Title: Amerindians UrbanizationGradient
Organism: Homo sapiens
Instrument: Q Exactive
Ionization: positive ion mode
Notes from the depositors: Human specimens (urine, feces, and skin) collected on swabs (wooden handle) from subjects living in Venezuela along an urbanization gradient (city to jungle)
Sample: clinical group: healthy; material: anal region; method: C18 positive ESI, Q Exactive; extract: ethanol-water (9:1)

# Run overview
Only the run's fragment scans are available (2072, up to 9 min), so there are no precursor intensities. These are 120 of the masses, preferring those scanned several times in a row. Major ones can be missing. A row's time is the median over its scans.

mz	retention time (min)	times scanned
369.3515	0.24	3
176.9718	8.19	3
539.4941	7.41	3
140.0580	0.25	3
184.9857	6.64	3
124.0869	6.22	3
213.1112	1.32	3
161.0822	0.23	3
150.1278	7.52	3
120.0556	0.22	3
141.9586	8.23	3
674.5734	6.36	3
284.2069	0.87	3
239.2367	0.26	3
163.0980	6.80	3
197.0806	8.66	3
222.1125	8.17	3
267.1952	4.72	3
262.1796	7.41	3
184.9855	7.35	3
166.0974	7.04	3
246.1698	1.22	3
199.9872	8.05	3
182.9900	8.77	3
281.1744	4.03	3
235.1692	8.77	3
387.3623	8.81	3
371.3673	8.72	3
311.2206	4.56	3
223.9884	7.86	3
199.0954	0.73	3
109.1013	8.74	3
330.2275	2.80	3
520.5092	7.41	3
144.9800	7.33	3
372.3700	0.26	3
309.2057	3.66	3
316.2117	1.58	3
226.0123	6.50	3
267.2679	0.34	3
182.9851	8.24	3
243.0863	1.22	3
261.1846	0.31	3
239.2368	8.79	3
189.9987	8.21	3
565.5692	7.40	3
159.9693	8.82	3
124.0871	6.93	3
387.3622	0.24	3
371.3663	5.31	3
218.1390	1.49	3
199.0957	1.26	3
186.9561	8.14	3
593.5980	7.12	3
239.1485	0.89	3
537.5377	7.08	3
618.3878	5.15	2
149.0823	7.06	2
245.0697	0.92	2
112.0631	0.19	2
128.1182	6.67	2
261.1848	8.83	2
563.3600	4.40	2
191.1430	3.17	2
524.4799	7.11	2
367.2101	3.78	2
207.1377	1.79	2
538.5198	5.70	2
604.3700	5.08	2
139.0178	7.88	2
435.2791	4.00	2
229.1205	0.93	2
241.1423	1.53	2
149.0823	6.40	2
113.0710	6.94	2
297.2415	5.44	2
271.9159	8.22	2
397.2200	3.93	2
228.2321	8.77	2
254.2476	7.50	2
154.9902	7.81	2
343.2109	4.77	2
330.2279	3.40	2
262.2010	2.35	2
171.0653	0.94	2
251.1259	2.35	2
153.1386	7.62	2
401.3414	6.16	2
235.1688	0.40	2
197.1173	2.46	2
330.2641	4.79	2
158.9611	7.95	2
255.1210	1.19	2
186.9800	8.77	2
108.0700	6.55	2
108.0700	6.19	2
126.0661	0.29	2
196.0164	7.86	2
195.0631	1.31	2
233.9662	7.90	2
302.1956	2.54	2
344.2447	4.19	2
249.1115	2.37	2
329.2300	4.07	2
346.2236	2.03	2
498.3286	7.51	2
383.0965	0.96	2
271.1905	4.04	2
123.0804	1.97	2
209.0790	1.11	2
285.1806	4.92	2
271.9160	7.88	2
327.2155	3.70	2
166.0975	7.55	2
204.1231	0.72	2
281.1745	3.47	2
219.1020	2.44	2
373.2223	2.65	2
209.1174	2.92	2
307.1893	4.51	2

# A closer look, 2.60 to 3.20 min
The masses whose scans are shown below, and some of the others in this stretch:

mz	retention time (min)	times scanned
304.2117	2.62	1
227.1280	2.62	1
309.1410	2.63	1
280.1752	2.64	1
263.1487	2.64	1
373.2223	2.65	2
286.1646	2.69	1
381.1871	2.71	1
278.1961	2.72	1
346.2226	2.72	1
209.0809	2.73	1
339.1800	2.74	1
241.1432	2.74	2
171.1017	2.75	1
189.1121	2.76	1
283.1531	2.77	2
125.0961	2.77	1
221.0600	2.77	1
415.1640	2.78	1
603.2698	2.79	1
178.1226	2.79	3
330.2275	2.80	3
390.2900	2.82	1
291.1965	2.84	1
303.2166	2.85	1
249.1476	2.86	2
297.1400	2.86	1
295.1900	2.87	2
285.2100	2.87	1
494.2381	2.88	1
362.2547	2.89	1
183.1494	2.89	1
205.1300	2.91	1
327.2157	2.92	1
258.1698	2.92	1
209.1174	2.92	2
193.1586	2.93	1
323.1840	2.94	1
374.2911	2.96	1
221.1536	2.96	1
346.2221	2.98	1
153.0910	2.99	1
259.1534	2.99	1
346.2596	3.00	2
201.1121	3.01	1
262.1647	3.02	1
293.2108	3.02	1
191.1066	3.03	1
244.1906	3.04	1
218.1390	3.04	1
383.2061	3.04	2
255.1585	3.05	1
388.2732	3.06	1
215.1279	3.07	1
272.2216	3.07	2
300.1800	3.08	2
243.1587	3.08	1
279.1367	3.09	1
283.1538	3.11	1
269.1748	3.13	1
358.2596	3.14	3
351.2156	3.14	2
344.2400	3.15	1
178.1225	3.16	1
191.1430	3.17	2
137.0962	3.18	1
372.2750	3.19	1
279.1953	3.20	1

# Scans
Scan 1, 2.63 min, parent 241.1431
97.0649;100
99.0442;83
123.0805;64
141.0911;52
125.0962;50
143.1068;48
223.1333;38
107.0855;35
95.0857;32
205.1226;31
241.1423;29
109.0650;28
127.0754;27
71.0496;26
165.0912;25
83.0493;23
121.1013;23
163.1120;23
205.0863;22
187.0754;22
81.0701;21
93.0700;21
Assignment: Formula C13H20O4 ([M+H]+), rings plus double bonds: 4. No structure assigned.
Annotated peaks: m/z 71.0496 C4H7O+; m/z 81.0701 C6H9+; m/z 83.0493 C5H7O+; m/z 93.0700 C7H9+; m/z 95.0857 C7H11+; m/z 97.0649 C6H9O+; m/z 99.0442 C5H7O2+; m/z 107.0855 C8H11+; m/z 109.0650 C7H9O+; m/z 127.0754 C7H11O2+; m/z 141.0911 C8H13O2+; m/z 143.1068 C8H15O2+; m/z 163.1120 C11H15O+; m/z 165.0912 C10H13O2+; m/z 205.1226 C13H17O2+; m/z 223.1333 C13H19O3+; m/z 241.1423 C13H21O4+ precursor

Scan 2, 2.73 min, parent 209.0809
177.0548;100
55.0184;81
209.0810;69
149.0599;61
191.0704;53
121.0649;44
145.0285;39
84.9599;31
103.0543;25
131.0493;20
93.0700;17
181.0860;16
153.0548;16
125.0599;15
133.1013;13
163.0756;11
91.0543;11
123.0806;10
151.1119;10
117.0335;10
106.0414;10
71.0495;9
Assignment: [M+H]+ of C11H12O4. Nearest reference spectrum Sinapaldehyde, COc1cc(C=CC=O)cc(OC)c1O; the fit is partial, so an isomer is as likely.
Annotated peaks: m/z 55.0184 C3H3O+; m/z 91.0543 C7H7+; m/z 93.0700 C7H9+; m/z 103.0543 C8H7+; m/z 117.0335 C8H5O+; m/z 121.0649 C8H9O+; m/z 131.0493 C9H7O+; m/z 145.0285 C9H5O2+; m/z 149.0599 C9H9O2+; m/z 153.0548 C8H9O3+; m/z 177.0548 C10H9O3+; m/z 191.0704 C11H11O3+; m/z 209.0810 C11H13O4+ precursor

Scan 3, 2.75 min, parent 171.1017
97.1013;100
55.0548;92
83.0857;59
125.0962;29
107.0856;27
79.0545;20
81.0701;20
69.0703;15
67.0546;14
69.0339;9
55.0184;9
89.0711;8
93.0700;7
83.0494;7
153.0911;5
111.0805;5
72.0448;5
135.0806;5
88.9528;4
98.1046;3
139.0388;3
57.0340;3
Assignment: The ion is C9H15O3+.
Annotated peaks: m/z 55.0184 C3H3O+; m/z 55.0548 C4H7+; m/z 67.0546 C5H7+; m/z 69.0339 C4H5O+; m/z 69.0703 C5H9+; m/z 79.0545 C6H7+; m/z 81.0701 C6H9+; m/z 83.0494 C5H7O+; m/z 83.0857 C6H11+; m/z 93.0700 C7H9+; m/z 97.1013 C7H13+; m/z 107.0856 C8H11+; m/z 111.0805 C7H11O+; m/z 135.0806 C9H11O+; m/z 153.0911 C9H13O2+

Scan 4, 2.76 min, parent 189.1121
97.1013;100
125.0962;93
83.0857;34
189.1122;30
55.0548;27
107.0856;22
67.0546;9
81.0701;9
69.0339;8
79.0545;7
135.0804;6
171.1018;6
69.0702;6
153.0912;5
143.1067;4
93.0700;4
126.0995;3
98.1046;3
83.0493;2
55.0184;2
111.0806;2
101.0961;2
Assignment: The ion is C9H17O4+.
Annotated peaks: m/z 55.0548 C4H7+; m/z 67.0546 C5H7+; m/z 69.0339 C4H5O+; m/z 69.0702 C5H9+; m/z 79.0545 C6H7+; m/z 81.0701 C6H9+; m/z 83.0857 C6H11+; m/z 93.0700 C7H9+; m/z 97.1013 C7H13+; m/z 107.0856 C8H11+; m/z 135.0804 C9H11O+; m/z 143.1067 C8H15O2+; m/z 153.0912 C9H13O2+; m/z 171.1018 C9H15O3+; m/z 189.1122 C9H17O4+ precursor

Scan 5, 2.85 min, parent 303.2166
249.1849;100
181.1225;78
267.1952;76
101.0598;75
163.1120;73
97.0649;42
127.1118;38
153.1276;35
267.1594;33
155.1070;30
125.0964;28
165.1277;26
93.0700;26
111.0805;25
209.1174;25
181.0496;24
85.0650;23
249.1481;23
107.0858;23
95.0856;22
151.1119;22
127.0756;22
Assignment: Likely formula C16H30O5 ([M+H]+, ion C16H31O5+).
Annotated peaks: m/z 85.0650 C5H9O+; m/z 93.0700 C7H9+; m/z 95.0856 C7H11+; m/z 97.0649 C6H9O+; m/z 101.0598 C5H9O2+; m/z 107.0858 C8H11+; m/z 111.0805 C7H11O+; m/z 127.0756 C7H11O2+; m/z 127.1118 C8H15O+; m/z 151.1119 C10H15O+; m/z 153.1276 C10H17O+; m/z 155.1070 C9H15O2+; m/z 163.1120 C11H15O+; m/z 165.1277 C11H17O+; m/z 249.1849 C16H25O2+; m/z 267.1952 C16H27O3+

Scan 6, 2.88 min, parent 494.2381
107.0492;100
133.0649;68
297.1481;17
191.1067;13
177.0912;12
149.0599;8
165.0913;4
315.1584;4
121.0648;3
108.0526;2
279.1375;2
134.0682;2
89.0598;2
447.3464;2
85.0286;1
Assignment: Level 2: 1,7-bis(4-hydroxyphenyl)-5-[(2R,3R,4S,5S,6R)-3,4,5-trihydroxy-6-(hydroxymethyl)oxan-2-yl]oxyheptan-3-one | C25H32O9 | [M+NH4]+ | O=C(CCc1ccc(O)cc1)CC(CCc1ccc(O)cc1)OC1OC(CO)C(O)C(O)C1O Isomers are not excluded.
Annotated peaks: m/z 85.0286 C4H5O2+; m/z 107.0492 C7H7O+; m/z 121.0648 C8H9O+; m/z 133.0649 C9H9O+; m/z 149.0599 C9H9O2+; m/z 165.0913 C10H13O2+; m/z 177.0912 C11H13O2+; m/z 191.1067 C12H15O2+; m/z 297.1481 C19H21O3+; m/z 315.1584 C19H23O4+

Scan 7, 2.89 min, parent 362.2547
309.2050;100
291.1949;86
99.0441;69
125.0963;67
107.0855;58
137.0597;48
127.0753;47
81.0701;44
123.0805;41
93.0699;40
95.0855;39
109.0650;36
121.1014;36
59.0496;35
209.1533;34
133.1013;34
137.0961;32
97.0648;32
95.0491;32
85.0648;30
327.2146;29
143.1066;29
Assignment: Likely formula C18H32O6 ([M+NH4]+, ion C18H36NO6+).
Candidates for C18H32O6 [M+NH4]+, with the chance of each: delta14-10-PhytoF, CCC(O)C=CC1OC(C(O)CCCCCCCC(=O)O)CC1O 0.06; delta14-9-PhytoF, CCC(O)C=CC(O)C1CC(O)C(CCCCCCCC(=O)O)O1 0.05; FA 18:2+4O, CCC(O)C1CC(O)C(C=CC(O)CCCCCCCC(=O)O)O1 0.04; other 0.85
Annotated peaks: m/z 59.0496 C3H7O+; m/z 81.0701 C6H9+; m/z 85.0648 C5H9O+; m/z 93.0699 C7H9+; m/z 95.0491 C6H7O+; m/z 95.0855 C7H11+; m/z 97.0648 C6H9O+; m/z 99.0441 C5H7O2+; m/z 107.0855 C8H11+; m/z 109.0650 C7H9O+; m/z 127.0753 C7H11O2+; m/z 137.0597 C8H9O2+; m/z 137.0961 C9H13O+; m/z 143.1066 C8H15O2+; m/z 291.1949 C18H27O3+; m/z 309.2050 C18H29O4+

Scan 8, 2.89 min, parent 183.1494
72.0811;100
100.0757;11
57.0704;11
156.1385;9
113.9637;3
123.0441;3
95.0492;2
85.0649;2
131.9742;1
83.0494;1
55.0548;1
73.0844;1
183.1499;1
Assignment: The ion is C10H19N2O+.
Annotated peaks: m/z 57.0704 C4H9+; m/z 72.0811 C4H10N+; m/z 100.0757 C5H10NO+; m/z 156.1385 C9H18NO+; m/z 183.1499 C10H19N2O+ precursor

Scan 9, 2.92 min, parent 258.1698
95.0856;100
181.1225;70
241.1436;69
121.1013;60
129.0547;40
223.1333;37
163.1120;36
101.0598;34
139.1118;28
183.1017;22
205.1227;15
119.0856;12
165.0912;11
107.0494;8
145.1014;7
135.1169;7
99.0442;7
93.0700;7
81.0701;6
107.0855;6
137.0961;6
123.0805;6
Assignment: The ion is C13H24NO4+.
Annotated peaks: m/z 81.0701 C6H9+; m/z 93.0700 C7H9+; m/z 95.0856 C7H11+; m/z 99.0442 C5H7O2+; m/z 101.0598 C5H9O2+; m/z 107.0494 C7H7O+; m/z 107.0855 C8H11+; m/z 119.0856 C9H11+; m/z 129.0547 C6H9O3+; m/z 135.1169 C10H15+; m/z 137.0961 C9H13O+; m/z 139.1118 C9H15O+; m/z 145.1014 C11H13+; m/z 163.1120 C11H15O+; m/z 165.0912 C10H13O2+; m/z 181.1225 C11H17O2+; m/z 183.1017 C10H15O3+; m/z 205.1227 C13H17O2+; m/z 223.1333 C13H19O3+; m/z 241.1436 C13H21O4+

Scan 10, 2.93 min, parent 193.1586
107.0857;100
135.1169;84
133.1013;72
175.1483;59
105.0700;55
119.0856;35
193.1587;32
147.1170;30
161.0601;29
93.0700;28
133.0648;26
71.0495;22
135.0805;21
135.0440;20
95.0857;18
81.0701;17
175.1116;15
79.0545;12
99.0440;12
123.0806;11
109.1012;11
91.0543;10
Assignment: The ion is C13H21O+.
Annotated peaks: m/z 71.0495 C4H7O+; m/z 79.0545 C6H7+; m/z 81.0701 C6H9+; m/z 91.0543 C7H7+; m/z 93.0700 C7H9+; m/z 95.0857 C7H11+; m/z 105.0700 C8H9+; m/z 107.0857 C8H11+; m/z 109.1012 C8H13+; m/z 119.0856 C9H11+; m/z 135.0805 C9H11O+; m/z 135.1169 C10H15+; m/z 147.1170 C11H15+; m/z 175.1483 C13H19+; m/z 193.1587 C13H21O+ precursor

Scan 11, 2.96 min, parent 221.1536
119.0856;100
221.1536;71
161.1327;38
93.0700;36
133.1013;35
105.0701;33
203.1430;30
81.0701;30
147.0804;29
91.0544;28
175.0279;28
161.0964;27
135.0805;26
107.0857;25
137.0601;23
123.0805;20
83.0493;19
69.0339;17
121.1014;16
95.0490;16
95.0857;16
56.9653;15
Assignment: The ion is C14H21O2+.
Annotated peaks: m/z 69.0339 C4H5O+; m/z 81.0701 C6H9+; m/z 83.0493 C5H7O+; m/z 91.0544 C7H7+; m/z 93.0700 C7H9+; m/z 95.0490 C6H7O+; m/z 95.0857 C7H11+; m/z 105.0701 C8H9+; m/z 107.0857 C8H11+; m/z 119.0856 C9H11+; m/z 135.0805 C9H11O+; m/z 137.0601 C8H9O2+; m/z 147.0804 C10H11O+; m/z 161.0964 C11H13O+; m/z 161.1327 C12H17+; m/z 203.1430 C14H19O+; m/z 221.1536 C14H21O2+ precursor

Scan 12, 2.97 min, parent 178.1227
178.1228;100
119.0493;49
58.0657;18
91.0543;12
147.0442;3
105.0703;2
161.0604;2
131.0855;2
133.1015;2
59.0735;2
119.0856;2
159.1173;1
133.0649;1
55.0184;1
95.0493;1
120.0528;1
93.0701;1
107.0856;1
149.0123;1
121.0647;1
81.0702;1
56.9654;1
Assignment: The ion is C11H16NO+.
Candidates for C11H16NO [M]+, with the chance of each: (2-formylphenyl)methyl-trimethylazanium, C[N+](C)(C)Cc1ccccc1C=O 0.16; trimethyl(phenacyl)azanium, C[N+](C)(C)CC(=O)c1ccccc1 0.09; (3-formylphenyl)methyl-trimethylazanium, C[N+](C)(C)Cc1cccc(C=O)c1 0.06; other 0.69
Annotated peaks: m/z 58.0657 C3H8N+; m/z 91.0543 C7H7+; m/z 119.0493 C8H7O+; m/z 178.1228 C11H16NO+ precursor

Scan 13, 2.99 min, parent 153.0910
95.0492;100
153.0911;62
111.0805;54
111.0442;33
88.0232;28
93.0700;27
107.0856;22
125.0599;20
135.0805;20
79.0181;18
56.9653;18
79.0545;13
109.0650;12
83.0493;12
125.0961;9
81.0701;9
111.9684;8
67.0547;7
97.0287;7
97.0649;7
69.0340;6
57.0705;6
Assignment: The ion is C9H13O2+.
Annotated peaks: m/z 57.0705 C4H9+; m/z 67.0547 C5H7+; m/z 69.0340 C4H5O+; m/z 79.0181 C5H3O+; m/z 79.0545 C6H7+; m/z 81.0701 C6H9+; m/z 83.0493 C5H7O+; m/z 93.0700 C7H9+; m/z 95.0492 C6H7O+; m/z 97.0287 C5H5O2+; m/z 97.0649 C6H9O+; m/z 107.0856 C8H11+; m/z 109.0650 C7H9O+; m/z 111.0442 C6H7O2+; m/z 111.0805 C7H11O+; m/z 125.0599 C7H9O2+; m/z 135.0805 C9H11O+; m/z 153.0911 C9H13O2+ precursor

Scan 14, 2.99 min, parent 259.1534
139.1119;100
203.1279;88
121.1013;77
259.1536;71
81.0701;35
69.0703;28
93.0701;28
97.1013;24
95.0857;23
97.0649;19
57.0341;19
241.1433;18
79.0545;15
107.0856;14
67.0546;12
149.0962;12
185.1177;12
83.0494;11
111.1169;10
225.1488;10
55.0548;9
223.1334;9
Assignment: Ion formula probably C13H23O5+.
Candidates for C13H22O5 [M+H]+, with the chance of each: 10-(oxiran-2-ylmethoxy)-10-oxodecanoic acid, O=C(O)CCCCCCCCC(=O)OCC1CO1 0.25; other 0.75
Annotated peaks: m/z 55.0548 C4H7+; m/z 57.0341 C3H5O+; m/z 67.0546 C5H7+; m/z 69.0703 C5H9+; m/z 79.0545 C6H7+; m/z 81.0701 C6H9+; m/z 83.0494 C5H7O+; m/z 93.0701 C7H9+; m/z 95.0857 C7H11+; m/z 97.0649 C6H9O+; m/z 97.1013 C7H13+; m/z 107.0856 C8H11+; m/z 111.1169 C8H15+; m/z 139.1119 C9H15O+; m/z 149.0962 C10H13O+; m/z 185.1177 C10H17O3+; m/z 203.1279 C10H19O4+; m/z 223.1334 C13H19O3+; m/z 241.1433 C13H21O4+; m/z 259.1536 C13H23O5+ precursor

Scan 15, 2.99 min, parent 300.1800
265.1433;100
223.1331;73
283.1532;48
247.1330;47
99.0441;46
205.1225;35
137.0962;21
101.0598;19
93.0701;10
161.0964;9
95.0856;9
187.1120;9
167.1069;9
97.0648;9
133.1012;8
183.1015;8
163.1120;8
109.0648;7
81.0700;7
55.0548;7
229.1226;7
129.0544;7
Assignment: Likely formula C15H22O5 ([M+NH4]+, ion C15H26NO5+).
Annotated peaks: m/z 55.0548 C4H7+; m/z 81.0700 C6H9+; m/z 93.0701 C7H9+; m/z 95.0856 C7H11+; m/z 97.0648 C6H9O+; m/z 99.0441 C5H7O2+; m/z 101.0598 C5H9O2+; m/z 109.0648 C7H9O+; m/z 129.0544 C6H9O3+; m/z 137.0962 C9H13O+; m/z 161.0964 C11H13O+; m/z 163.1120 C11H15O+; m/z 167.1069 C10H15O2+; m/z 183.1015 C10H15O3+; m/z 187.1120 C13H15O+; m/z 205.1225 C13H17O2+; m/z 223.1331 C13H19O3+; m/z 229.1226 C15H17O2+; m/z 247.1330 C15H19O3+; m/z 265.1433 C15H21O4+; m/z 283.1532 C15H23O5+

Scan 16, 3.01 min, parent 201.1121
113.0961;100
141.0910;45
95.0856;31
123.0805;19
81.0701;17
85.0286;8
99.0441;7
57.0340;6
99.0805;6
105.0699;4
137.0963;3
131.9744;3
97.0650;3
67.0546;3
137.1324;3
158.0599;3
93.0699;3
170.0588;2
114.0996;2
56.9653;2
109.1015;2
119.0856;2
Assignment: The ion is C10H17O4+.
Annotated peaks: m/z 57.0340 C3H5O+; m/z 81.0701 C6H9+; m/z 85.0286 C4H5O2+; m/z 95.0856 C7H11+; m/z 99.0441 C5H7O2+; m/z 99.0805 C6H11O+; m/z 113.0961 C7H13O+; m/z 141.0910 C8H13O2+

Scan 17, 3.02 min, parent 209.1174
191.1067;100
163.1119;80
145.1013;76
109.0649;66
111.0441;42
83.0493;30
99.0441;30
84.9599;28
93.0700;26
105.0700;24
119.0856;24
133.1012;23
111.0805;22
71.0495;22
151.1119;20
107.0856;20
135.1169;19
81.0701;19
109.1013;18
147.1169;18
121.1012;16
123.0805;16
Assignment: The ion is C12H17O3+.
Annotated peaks: m/z 71.0495 C4H7O+; m/z 81.0701 C6H9+; m/z 83.0493 C5H7O+; m/z 93.0700 C7H9+; m/z 99.0441 C5H7O2+; m/z 105.0700 C8H9+; m/z 107.0856 C8H11+; m/z 109.0649 C7H9O+; m/z 109.1013 C8H13+; m/z 111.0441 C6H7O2+; m/z 111.0805 C7H11O+; m/z 119.0856 C9H11+; m/z 135.1169 C10H15+; m/z 145.1013 C11H13+; m/z 147.1169 C11H15+; m/z 151.1119 C10H15O+; m/z 163.1119 C11H15O+; m/z 191.1067 C12H15O2+

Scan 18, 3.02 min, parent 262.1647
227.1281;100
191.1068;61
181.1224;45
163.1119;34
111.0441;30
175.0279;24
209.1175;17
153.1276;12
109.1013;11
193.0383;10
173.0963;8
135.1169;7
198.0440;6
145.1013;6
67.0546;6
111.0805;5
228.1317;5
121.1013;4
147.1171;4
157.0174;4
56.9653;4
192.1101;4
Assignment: Likely formula C12H20O5 ([M+NH4]+, ion C12H24NO5+).
Annotated peaks: m/z 67.0546 C5H7+; m/z 109.1013 C8H13+; m/z 111.0441 C6H7O2+; m/z 111.0805 C7H11O+; m/z 135.1169 C10H15+; m/z 145.1013 C11H13+; m/z 147.1171 C11H15+; m/z 153.1276 C10H17O+; m/z 163.1119 C11H15O+; m/z 173.0963 C12H13O+; m/z 181.1224 C11H17O2+; m/z 191.1068 C12H15O2+; m/z 209.1175 C12H17O3+; m/z 227.1281 C12H19O4+

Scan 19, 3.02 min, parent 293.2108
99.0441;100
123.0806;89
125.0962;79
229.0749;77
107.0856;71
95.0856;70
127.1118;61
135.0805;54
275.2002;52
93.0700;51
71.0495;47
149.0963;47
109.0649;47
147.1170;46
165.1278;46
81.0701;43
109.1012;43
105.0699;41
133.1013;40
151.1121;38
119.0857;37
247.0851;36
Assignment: The ion is C18H29O3+.
Annotated peaks: m/z 71.0495 C4H7O+; m/z 81.0701 C6H9+; m/z 93.0700 C7H9+; m/z 95.0856 C7H11+; m/z 99.0441 C5H7O2+; m/z 105.0699 C8H9+; m/z 107.0856 C8H11+; m/z 109.0649 C7H9O+; m/z 109.1012 C8H13+; m/z 119.0857 C9H11+; m/z 127.1118 C8H15O+; m/z 135.0805 C9H11O+; m/z 147.1170 C11H15+; m/z 149.0963 C10H13O+; m/z 151.1121 C10H15O+; m/z 165.1278 C11H17O+; m/z 275.2002 C18H27O2+

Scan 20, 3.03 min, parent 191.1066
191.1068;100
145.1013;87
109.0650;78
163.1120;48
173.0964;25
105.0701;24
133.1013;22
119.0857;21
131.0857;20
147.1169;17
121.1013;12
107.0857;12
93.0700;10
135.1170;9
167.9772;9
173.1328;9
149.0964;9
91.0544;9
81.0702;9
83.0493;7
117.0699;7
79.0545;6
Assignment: The ion is C12H15O2+.
Annotated peaks: m/z 79.0545 C6H7+; m/z 81.0702 C6H9+; m/z 83.0493 C5H7O+; m/z 91.0544 C7H7+; m/z 93.0700 C7H9+; m/z 105.0701 C8H9+; m/z 107.0857 C8H11+; m/z 109.0650 C7H9O+; m/z 117.0699 C9H9+; m/z 119.0857 C9H11+; m/z 131.0857 C10H11+; m/z 135.1170 C10H15+; m/z 145.1013 C11H13+; m/z 147.1169 C11H15+; m/z 149.0964 C10H13O+; m/z 163.1120 C11H15O+; m/z 173.0964 C12H13O+; m/z 191.1068 C12H15O2+ precursor

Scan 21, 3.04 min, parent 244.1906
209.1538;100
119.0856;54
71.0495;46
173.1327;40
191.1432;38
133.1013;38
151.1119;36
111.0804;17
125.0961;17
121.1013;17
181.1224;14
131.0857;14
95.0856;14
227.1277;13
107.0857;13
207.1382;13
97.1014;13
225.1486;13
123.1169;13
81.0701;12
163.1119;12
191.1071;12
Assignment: Likely formula C13H22O3 ([M+NH4]+, ion C13H26NO3+).
Annotated peaks: m/z 71.0495 C4H7O+; m/z 81.0701 C6H9+; m/z 95.0856 C7H11+; m/z 97.1014 C7H13+; m/z 107.0857 C8H11+; m/z 111.0804 C7H11O+; m/z 119.0856 C9H11+; m/z 123.1169 C9H15+; m/z 131.0857 C10H11+; m/z 151.1119 C10H15O+; m/z 163.1119 C11H15O+; m/z 173.1327 C13H17+; m/z 181.1224 C11H17O2+; m/z 191.1432 C13H19O+; m/z 209.1538 C13H21O2+

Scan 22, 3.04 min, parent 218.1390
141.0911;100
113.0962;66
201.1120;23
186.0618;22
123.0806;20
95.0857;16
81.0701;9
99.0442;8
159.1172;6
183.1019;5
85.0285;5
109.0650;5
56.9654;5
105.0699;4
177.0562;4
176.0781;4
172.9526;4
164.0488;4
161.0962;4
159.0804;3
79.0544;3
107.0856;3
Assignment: Likely formula C10H16O4 ([M+NH4]+, ion C10H20NO4+).
Annotated peaks: m/z 81.0701 C6H9+; m/z 85.0285 C4H5O2+; m/z 95.0857 C7H11+; m/z 99.0442 C5H7O2+; m/z 109.0650 C7H9O+; m/z 113.0962 C7H13O+; m/z 141.0911 C8H13O2+; m/z 183.1019 C10H15O3+; m/z 201.1120 C10H17O4+

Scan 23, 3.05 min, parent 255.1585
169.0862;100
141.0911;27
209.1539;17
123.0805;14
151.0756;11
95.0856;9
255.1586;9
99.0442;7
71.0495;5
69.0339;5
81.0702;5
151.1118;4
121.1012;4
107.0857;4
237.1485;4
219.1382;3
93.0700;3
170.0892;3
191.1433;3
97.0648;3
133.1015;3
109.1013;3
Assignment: The ion is C14H23O4+.
Annotated peaks: m/z 69.0339 C4H5O+; m/z 71.0495 C4H7O+; m/z 81.0702 C6H9+; m/z 95.0856 C7H11+; m/z 99.0442 C5H7O2+; m/z 107.0857 C8H11+; m/z 141.0911 C8H13O2+; m/z 151.0756 C9H11O2+; m/z 151.1118 C10H15O+; m/z 169.0862 C9H13O3+; m/z 209.1539 C13H21O2+; m/z 237.1485 C14H21O3+; m/z 255.1586 C14H23O4+ precursor

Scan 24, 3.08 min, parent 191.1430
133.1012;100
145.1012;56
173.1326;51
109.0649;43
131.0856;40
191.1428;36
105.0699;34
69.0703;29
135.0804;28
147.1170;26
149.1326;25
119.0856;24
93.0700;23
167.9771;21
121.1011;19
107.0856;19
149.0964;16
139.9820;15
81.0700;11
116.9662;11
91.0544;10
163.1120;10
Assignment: The ion is C13H19O+.
Annotated peaks: m/z 69.0703 C5H9+; m/z 81.0700 C6H9+; m/z 91.0544 C7H7+; m/z 93.0700 C7H9+; m/z 105.0699 C8H9+; m/z 107.0856 C8H11+; m/z 109.0649 C7H9O+; m/z 119.0856 C9H11+; m/z 131.0856 C10H11+; m/z 135.0804 C9H11O+; m/z 145.1012 C11H13+; m/z 147.1170 C11H15+; m/z 149.0964 C10H13O+; m/z 149.1326 C11H17+; m/z 163.1120 C11H15O+; m/z 173.1326 C13H17+; m/z 191.1428 C13H19O+ precursor

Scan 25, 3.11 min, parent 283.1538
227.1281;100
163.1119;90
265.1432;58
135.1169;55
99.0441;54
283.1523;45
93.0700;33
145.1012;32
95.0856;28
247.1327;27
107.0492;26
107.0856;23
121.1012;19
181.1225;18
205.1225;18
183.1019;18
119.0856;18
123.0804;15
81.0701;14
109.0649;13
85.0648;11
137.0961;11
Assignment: Appears at about the same time as scan 15, and together they fit one molecule, C15H22O5, as [M+NH4]+ there and [M+H]+ here. So this ion is probably C15H23O5+.
Annotated peaks: m/z 81.0701 C6H9+; m/z 85.0648 C5H9O+; m/z 93.0700 C7H9+; m/z 95.0856 C7H11+; m/z 99.0441 C5H7O2+; m/z 107.0492 C7H7O+; m/z 107.0856 C8H11+; m/z 109.0649 C7H9O+; m/z 119.0856 C9H11+; m/z 135.1169 C10H15+; m/z 137.0961 C9H13O+; m/z 145.1012 C11H13+; m/z 163.1119 C11H15O+; m/z 181.1225 C11H17O2+; m/z 183.1019 C10H15O3+; m/z 205.1225 C13H17O2+; m/z 227.1281 C12H19O4+; m/z 247.1327 C15H19O3+; m/z 265.1432 C15H21O4+; m/z 283.1523 C15H23O5+ precursor

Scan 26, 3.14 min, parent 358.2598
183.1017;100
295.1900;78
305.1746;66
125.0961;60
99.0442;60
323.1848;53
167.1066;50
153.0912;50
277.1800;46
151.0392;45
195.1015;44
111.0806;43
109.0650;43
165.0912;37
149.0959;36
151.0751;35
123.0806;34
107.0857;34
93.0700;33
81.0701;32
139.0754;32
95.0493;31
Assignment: The ion is C19H36NO5+.
Annotated peaks: m/z 81.0701 C6H9+; m/z 93.0700 C7H9+; m/z 95.0493 C6H7O+; m/z 99.0442 C5H7O2+; m/z 107.0857 C8H11+; m/z 109.0650 C7H9O+; m/z 111.0806 C7H11O+; m/z 139.0754 C8H11O2+; m/z 149.0959 C10H13O+; m/z 151.0392 C8H7O3+; m/z 151.0751 C9H11O2+; m/z 153.0912 C9H13O2+; m/z 165.0912 C10H13O2+; m/z 167.1066 C10H15O2+; m/z 183.1017 C10H15O3+; m/z 195.1015 C11H15O3+; m/z 277.1800 C17H25O3+; m/z 295.1900 C17H27O4+

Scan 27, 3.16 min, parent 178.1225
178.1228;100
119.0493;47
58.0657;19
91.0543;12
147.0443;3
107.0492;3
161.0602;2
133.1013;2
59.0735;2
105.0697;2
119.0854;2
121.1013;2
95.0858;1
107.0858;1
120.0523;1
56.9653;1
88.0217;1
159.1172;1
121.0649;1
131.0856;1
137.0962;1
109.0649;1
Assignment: The ion is C11H16NO+.
Candidates for C11H16NO [M]+, with the chance of each: (2-formylphenyl)methyl-trimethylazanium, C[N+](C)(C)Cc1ccccc1C=O 0.16; trimethyl(phenacyl)azanium, C[N+](C)(C)CC(=O)c1ccccc1 0.09; (3-formylphenyl)methyl-trimethylazanium, C[N+](C)(C)Cc1cccc(C=O)c1 0.06; other 0.69
Annotated peaks: m/z 58.0657 C3H8N+; m/z 91.0543 C7H7+; m/z 107.0492 C7H7O+; m/z 119.0493 C8H7O+; m/z 178.1228 C11H16NO+ precursor

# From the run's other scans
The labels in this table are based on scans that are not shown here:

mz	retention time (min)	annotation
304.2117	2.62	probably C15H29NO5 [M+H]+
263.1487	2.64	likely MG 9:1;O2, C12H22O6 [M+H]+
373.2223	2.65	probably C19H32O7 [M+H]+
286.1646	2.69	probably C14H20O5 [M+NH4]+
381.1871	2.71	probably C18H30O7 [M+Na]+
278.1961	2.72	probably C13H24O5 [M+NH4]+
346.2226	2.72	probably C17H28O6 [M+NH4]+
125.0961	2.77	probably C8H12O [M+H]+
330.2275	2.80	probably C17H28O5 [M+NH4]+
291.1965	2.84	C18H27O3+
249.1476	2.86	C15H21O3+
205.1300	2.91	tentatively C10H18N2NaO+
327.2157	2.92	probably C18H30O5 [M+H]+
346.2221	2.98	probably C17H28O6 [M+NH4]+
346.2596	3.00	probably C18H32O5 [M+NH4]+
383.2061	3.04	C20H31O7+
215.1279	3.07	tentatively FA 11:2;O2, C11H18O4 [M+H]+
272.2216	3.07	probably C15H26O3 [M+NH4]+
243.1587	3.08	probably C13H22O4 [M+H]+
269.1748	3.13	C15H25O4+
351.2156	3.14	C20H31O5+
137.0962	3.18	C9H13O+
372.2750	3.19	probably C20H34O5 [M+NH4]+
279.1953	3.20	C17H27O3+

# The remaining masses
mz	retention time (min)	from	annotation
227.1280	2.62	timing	probably [M+H-2H2O]+ of the molecule that gives 263.1487 (likely MG 9:1;O2)
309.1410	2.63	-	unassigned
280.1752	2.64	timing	probably [M+NH4]+ of the molecule that gives 263.1487 (likely MG 9:1;O2)
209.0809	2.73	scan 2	tentatively Sinapaldehyde or an isomer, C11H12O4 [M+H]+
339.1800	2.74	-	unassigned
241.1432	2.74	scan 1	probably C13H20O4 [M+H]+
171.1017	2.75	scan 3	C9H15O3+
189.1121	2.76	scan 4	C9H17O4+
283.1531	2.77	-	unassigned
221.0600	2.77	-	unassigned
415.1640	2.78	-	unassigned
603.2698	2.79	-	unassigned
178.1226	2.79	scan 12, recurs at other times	C11H16NO+ (perhaps background, or a peak's tail)
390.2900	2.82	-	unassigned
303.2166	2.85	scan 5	probably C16H30O5 [M+H]+
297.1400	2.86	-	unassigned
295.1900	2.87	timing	probably [M+H-H2O]+ of the molecule that gives 330.2275 (C17H28O5)
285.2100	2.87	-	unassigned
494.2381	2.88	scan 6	putatively 1,7-bis(4-hydroxyphenyl)-5-[(2R,3R,4S,5S,6R)-3,4,5-trihydroxy-6-(hydroxymethyl)oxan-2-yl]oxyheptan-3-one or an isomer, C25H32O9 [M+NH4]+
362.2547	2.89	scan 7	probably C18H32O6 [M+NH4]+
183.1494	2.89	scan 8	C10H19N2O+
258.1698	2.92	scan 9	C13H24NO4+
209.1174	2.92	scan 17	C12H17O3+
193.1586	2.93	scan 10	C13H21O+
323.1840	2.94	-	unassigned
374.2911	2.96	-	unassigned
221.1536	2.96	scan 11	C14H21O2+
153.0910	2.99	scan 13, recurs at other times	C9H13O2+ (perhaps background, or a peak's tail)
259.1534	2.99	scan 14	tentatively C13H23O5+
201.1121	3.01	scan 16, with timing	probably [M+H]+ of the molecule that gives 218.1390 (C10H16O4)
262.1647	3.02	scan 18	probably C12H20O5 [M+NH4]+
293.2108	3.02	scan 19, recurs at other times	C18H29O3+ (perhaps background, or a peak's tail)
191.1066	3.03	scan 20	C12H15O2+
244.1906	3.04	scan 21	probably C13H22O3 [M+NH4]+
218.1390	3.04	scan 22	probably C10H16O4 [M+NH4]+
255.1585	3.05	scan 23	C14H23O4+
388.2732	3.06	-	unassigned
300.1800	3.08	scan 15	probably C15H22O5 [M+NH4]+
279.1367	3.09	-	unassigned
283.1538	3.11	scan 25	C15H23O5+
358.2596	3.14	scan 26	C19H36NO5+
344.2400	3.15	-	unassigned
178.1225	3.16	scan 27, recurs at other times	C11H16NO+ (perhaps background, or a peak's tail)
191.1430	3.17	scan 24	C13H19O+

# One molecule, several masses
- At 2.64 min, 3 masses probably come from one molecule, likely MG 9:1;O2 (C12H22O6): 263.1487 [M+H]+, 280.1752 [M+NH4]+ and 227.1280 [M+H-2H2O]+.
- At 2.80 min, 2 masses probably come from one molecule, C17H28O5: 330.2275 [M+NH4]+ and 295.1900 [M+H-H2O]+.
- At 3.04 min, 2 masses probably come from one molecule, C10H16O4: 218.1390 [M+NH4]+ and 201.1121 [M+H]+.